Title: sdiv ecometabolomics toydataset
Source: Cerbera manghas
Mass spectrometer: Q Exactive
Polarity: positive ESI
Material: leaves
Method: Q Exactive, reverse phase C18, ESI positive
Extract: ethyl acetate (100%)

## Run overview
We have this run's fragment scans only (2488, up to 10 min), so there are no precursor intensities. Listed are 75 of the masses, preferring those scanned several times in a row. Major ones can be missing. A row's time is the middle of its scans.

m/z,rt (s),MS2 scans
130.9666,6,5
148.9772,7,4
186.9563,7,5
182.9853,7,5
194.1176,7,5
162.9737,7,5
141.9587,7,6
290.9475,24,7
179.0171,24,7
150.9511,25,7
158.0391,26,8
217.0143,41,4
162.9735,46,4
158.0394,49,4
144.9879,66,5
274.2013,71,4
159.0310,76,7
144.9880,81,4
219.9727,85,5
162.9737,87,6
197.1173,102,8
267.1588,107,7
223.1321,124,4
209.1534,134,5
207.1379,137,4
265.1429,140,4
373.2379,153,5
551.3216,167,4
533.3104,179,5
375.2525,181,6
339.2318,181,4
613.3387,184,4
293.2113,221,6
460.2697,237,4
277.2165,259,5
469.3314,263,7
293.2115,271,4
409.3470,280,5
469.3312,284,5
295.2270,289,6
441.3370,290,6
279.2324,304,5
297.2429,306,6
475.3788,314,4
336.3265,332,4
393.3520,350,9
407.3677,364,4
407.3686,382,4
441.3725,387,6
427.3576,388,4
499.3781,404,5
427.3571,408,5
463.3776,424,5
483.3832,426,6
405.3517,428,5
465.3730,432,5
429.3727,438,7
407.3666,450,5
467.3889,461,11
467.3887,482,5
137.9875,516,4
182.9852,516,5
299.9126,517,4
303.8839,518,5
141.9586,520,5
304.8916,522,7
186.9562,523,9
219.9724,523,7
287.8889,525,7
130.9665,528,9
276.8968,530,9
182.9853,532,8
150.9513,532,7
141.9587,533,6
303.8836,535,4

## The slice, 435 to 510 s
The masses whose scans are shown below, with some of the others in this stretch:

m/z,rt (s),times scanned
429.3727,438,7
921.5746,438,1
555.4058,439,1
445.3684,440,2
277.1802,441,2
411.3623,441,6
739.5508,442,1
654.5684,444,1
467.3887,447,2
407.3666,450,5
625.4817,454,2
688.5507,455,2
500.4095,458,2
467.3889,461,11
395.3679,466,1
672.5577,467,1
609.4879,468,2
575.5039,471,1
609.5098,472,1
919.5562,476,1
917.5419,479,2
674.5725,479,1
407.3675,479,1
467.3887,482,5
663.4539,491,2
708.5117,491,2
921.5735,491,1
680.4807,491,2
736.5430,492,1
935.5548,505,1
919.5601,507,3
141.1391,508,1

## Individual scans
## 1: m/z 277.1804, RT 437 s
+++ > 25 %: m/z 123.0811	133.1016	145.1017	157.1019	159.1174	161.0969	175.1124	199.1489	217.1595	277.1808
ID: Ion formula C17H25O3+; adduct and structure open. (p = 1.00).
Assigned peaks: 277.1808 precursor; 217.1595 C15H21O+ loss of C2H4O2; 199.1489 C15H19+ loss of C2H6O3; 175.1124 C12H15O+ loss of C5H10O2; 161.0969 C11H13O+ loss of C6H12O2; 159.1174 C12H15+ loss of C5H10O3; 157.1019 C12H13+ loss of C5H12O3; 123.0811 C8H11O+ loss of C9H14O2

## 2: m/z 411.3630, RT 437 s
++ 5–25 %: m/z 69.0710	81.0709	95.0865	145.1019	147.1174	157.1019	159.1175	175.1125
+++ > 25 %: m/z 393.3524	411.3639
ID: Ion formula C29H47O+; adduct and structure open. (p = 1.00). Likely class: Steroids and steroid derivatives.
Assigned peaks: 411.3639 precursor; 393.3524 C29H45+ loss of H2O; 175.1125 C12H15O+; 159.1175 C12H15+; 157.1019 C12H13+; 95.0865 C7H11+; 81.0709 C6H9+; 69.0710 C5H9+

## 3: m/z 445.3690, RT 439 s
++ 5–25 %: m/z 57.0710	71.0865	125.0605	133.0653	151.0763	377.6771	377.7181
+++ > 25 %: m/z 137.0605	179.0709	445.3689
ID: Ion formula C29H49O3+; adduct and structure open. (p = 1.00).
Assigned peaks: 445.3689 precursor; 179.0709 C10H11O3+; 151.0763 C9H11O2+; 137.0605 C8H9O2+; 133.0653 C9H9O+; 125.0605 C7H9O2+; 71.0865 C5H11+; 57.0710 C4H9+

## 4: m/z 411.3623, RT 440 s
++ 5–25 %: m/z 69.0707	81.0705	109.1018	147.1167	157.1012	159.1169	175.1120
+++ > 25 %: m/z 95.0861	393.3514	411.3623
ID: Ion formula C29H47O+; adduct and structure open. (p = 1.00). Likely class: Steroids and steroid derivatives.
Assigned peaks: 411.3623 precursor; 393.3514 C29H45+ loss of H2O; 175.1120 C12H15O+; 159.1169 C12H15+; 157.1012 C12H13+; 109.1018 C8H13+; 95.0861 C7H11+; 81.0705 C6H9+; 69.0707 C5H9+

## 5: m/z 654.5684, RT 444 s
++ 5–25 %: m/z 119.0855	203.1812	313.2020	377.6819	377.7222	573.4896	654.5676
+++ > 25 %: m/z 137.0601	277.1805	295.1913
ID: Formula candidates: C39H76NO6+ 0.68. The first would be C39H72O6 as [M+NH4]+. Assuming C39H76NO6+: fragment formulas: 573.4896 C37H65O4+, 313.2020 C17H29O5+, 295.1913 C17H27O4+, 277.1805 C17H25O3+, 203.1812 C15H23+, 137.0601 C8H9O2+, 119.0855 C9H11+.

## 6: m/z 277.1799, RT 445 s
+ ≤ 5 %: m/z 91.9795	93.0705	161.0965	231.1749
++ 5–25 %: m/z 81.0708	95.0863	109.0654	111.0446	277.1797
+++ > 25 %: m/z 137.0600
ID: Ion formula C17H25O3+; adduct and structure open. (p = 1.00).
Assigned peaks: 277.1797 precursor; 161.0965 C11H13O+ loss of C6H12O2; 137.0600 C8H9O2+ loss of C9H16O; 111.0446 C6H7O2+ loss of C11H18O; 109.0654 C7H9O+ loss of C10H16O2; 95.0863 C7H11+ loss of C10H14O3; 93.0705 C7H9+ loss of C10H16O3; 81.0708 C6H9+ loss of C11H16O3

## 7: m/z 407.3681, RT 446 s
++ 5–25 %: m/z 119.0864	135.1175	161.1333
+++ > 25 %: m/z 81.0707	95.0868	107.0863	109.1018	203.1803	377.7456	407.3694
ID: Ion formula C30H47+; adduct and structure open. (p = 1.00).
Assigned peaks: 407.3694 precursor; 203.1803 C15H23+; 161.1333 C12H17+; 119.0864 C9H11+; 109.1018 C8H13+; 107.0863 C8H11+; 95.0868 C7H11+; 81.0707 C6H9+
Chance of each structure for C30H50O2 [M+H-2H2O]+: Betulin, C=C(C)C1CCC2(CO)CCC3(C)C(CCC4C5(C)CCC(O)C(C)(C)C5CCC43C)C12 (0.06); Faradiol, CC1=CCC2(C)C(O)CC3(C)C(CCC4C5(C)CCC(O)C(C)(C)C5CCC43C)C2C1C (0.04); other (0.90)

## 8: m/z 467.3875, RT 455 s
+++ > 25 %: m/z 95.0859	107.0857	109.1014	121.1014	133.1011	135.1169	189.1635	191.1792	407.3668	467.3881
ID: Ion formula C32H51O2+; adduct and structure open. (p = 1.00). Likely class: Prenol lipids.
Assigned peaks: 467.3881 precursor; 407.3668 C30H47+ loss of C2H4O2; 191.1792 C14H23+; 189.1635 C14H21+; 109.1014 C8H13+; 107.0857 C8H11+; 95.0859 C7H11+

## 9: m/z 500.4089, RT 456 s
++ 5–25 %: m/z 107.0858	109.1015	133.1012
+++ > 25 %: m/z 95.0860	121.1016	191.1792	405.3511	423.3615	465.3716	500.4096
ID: Ion C32H54NO3+, likely [M+NH4]+ of C32H50O3; structure open. (p = 0.92).
Assigned peaks: 500.4096 precursor; 465.3716 C32H49O2+ loss of H2O + NH3; 423.3615 C30H47O+ loss of C2H7NO2; 405.3511 C30H45+; 191.1792 C14H23+; 109.1015 C8H13+; 107.0858 C8H11+; 95.0860 C7H11+

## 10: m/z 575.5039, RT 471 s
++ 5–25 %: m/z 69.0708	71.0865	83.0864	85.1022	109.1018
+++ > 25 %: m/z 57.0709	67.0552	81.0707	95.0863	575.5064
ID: Ion C37H67O4+, likely [M+H-H2O]+ of C37H68O5; structure open. (p = 0.93). Likely class: Glycerolipids.
Assigned peaks: 575.5064 precursor; 109.1018 C8H13+; 95.0863 C7H11+; 85.1022 C6H13+; 83.0864 C6H11+; 81.0707 C6H9+; 71.0865 C5H11+; 69.0708 C5H9+; 67.0552 C5H7+; 57.0709 C4H9+

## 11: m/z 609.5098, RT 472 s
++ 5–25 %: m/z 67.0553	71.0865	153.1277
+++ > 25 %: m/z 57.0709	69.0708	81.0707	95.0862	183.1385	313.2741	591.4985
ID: Ion C37H69O6+, likely [M+H]+ of C37H68O6; structure open. (p = 0.95). Likely class: Glycerolipids.
Assigned peaks: 591.4985 C37H67O5+ loss of H2O; 313.2741 C19H37O3+; 183.1385 C11H19O2+; 153.1277 C10H17O+; 95.0862 C7H11+; 81.0707 C6H9+; 71.0865 C5H11+; 69.0708 C5H9+; 67.0553 C5H7+; 57.0709 C4H9+

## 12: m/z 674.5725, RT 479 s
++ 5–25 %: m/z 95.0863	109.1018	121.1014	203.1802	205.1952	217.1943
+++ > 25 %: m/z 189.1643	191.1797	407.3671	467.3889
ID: Low-mass fragments fit 109.1018 C8H13+, 95.0863 C7H11+.

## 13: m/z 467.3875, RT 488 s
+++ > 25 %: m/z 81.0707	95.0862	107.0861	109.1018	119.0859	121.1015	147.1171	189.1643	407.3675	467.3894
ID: Ion formula C32H51O2+; adduct and structure open. (p = 1.00). Likely class: Prenol lipids.
Assigned peaks: 467.3894 precursor; 407.3675 C30H47+ loss of C2H4O2; 189.1643 C14H21+; 119.0859 C9H11+; 109.1018 C8H13+; 107.0861 C8H11+; 95.0862 C7H11+; 81.0707 C6H9+

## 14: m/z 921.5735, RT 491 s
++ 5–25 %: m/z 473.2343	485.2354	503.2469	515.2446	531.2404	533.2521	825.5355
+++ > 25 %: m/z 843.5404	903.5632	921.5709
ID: Neutral losses: H2O to 903.5632.

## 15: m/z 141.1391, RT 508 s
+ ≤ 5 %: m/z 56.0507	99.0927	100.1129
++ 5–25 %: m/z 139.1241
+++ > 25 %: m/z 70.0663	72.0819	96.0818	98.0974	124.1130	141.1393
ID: Ion C8H17N2+, likely [M+H]+ of C8H16N2; structure open. (p = 0.71).
Assigned peaks: 141.1393 precursor; 124.1130 C8H14N+ loss of NH3; 100.1129 C6H14N+ loss of C2H3N; 98.0974 C6H12N+ loss of C2H5N; 96.0818 C6H10N+ loss of C2H7N; 72.0819 C4H10N+ loss of C4H7N; 70.0663 C4H8N+ loss of C4H9N

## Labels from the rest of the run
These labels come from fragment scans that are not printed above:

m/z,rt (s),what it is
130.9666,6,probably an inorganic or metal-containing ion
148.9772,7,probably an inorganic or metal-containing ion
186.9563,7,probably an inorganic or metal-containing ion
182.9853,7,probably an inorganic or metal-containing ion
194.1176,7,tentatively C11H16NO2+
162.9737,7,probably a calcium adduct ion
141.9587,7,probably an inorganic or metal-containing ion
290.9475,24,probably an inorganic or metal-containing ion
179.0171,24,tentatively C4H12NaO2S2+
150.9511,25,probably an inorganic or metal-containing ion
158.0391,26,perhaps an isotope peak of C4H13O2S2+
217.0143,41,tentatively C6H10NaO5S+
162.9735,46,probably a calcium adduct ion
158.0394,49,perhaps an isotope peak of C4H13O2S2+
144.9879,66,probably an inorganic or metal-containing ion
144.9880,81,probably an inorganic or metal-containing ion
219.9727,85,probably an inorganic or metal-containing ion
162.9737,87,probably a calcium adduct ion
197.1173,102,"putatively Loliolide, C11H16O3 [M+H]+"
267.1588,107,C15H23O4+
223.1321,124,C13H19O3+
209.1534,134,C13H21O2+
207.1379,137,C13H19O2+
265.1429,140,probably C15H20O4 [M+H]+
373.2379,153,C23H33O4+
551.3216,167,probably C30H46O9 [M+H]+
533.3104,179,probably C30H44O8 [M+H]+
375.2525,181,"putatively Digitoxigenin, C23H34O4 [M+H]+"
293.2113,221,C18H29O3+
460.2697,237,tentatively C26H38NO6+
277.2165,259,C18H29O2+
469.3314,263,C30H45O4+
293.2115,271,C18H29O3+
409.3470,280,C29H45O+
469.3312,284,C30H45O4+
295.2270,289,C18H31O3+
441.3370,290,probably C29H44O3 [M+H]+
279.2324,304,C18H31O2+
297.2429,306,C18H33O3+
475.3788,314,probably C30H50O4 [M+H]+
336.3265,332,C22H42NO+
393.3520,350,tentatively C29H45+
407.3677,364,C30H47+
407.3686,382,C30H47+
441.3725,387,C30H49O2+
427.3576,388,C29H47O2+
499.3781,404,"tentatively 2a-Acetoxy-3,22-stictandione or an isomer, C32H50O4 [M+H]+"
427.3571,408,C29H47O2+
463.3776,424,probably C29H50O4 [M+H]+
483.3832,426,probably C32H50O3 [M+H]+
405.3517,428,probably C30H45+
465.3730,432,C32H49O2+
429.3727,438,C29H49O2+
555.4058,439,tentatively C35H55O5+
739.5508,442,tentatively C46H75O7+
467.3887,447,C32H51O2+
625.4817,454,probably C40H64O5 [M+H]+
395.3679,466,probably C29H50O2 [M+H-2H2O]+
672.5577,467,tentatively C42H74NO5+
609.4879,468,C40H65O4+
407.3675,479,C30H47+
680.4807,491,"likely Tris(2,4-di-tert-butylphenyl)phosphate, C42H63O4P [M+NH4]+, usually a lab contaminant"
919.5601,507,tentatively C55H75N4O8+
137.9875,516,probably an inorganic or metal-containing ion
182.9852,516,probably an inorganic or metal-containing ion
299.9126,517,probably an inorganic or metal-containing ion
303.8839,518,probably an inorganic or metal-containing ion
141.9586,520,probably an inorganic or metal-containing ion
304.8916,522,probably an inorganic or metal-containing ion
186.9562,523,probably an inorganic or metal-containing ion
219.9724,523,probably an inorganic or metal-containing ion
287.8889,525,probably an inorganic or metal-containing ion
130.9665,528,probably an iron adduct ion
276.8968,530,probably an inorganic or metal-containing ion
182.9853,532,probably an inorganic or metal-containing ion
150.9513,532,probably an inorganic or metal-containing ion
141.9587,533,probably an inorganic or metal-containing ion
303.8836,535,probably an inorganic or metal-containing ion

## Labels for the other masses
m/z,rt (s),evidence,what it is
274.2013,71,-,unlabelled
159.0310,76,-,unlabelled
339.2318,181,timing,probably [M+H-2H2O]+ of the molecule that gives 375.2525 (putatively Digitoxigenin)
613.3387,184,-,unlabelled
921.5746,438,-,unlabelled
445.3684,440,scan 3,C29H49O3+
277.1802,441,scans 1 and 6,C17H25O3+
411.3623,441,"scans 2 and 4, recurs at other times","C29H47O+ (perhaps background, or a peak's tail)"
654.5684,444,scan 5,unlabelled
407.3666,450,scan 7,C30H47+
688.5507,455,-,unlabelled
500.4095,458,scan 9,probably C32H50O3 [M+NH4]+
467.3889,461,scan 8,C32H51O2+
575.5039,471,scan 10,probably C37H68O5 [M+H-H2O]+
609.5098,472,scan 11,probably C37H68O6 [M+H]+
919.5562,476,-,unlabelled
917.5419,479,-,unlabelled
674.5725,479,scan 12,unlabelled
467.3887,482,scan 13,C32H51O2+
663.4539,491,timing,"probably [M+H]+ of the molecule that gives 680.4807 (likely Tris(2,4-di-tert-butylphenyl)phosphate), usually a lab contaminant"
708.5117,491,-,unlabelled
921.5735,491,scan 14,unlabelled
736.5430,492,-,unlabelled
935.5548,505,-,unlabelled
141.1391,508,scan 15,probably C8H16N2 [M+H]+

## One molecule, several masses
- At 181 s, 2 masses probably come from one molecule, putatively Digitoxigenin (C23H34O4): 375.2525 [M+H]+ and 339.2318 [M+H-2H2O]+.
- At 491 s, 2 masses probably come from one molecule, likely Tris(2,4-di-tert-butylphenyl)phosphate (C42H63O4P), usually a lab contaminant: 680.4807 [M+NH4]+ and 663.4539 [M+H]+.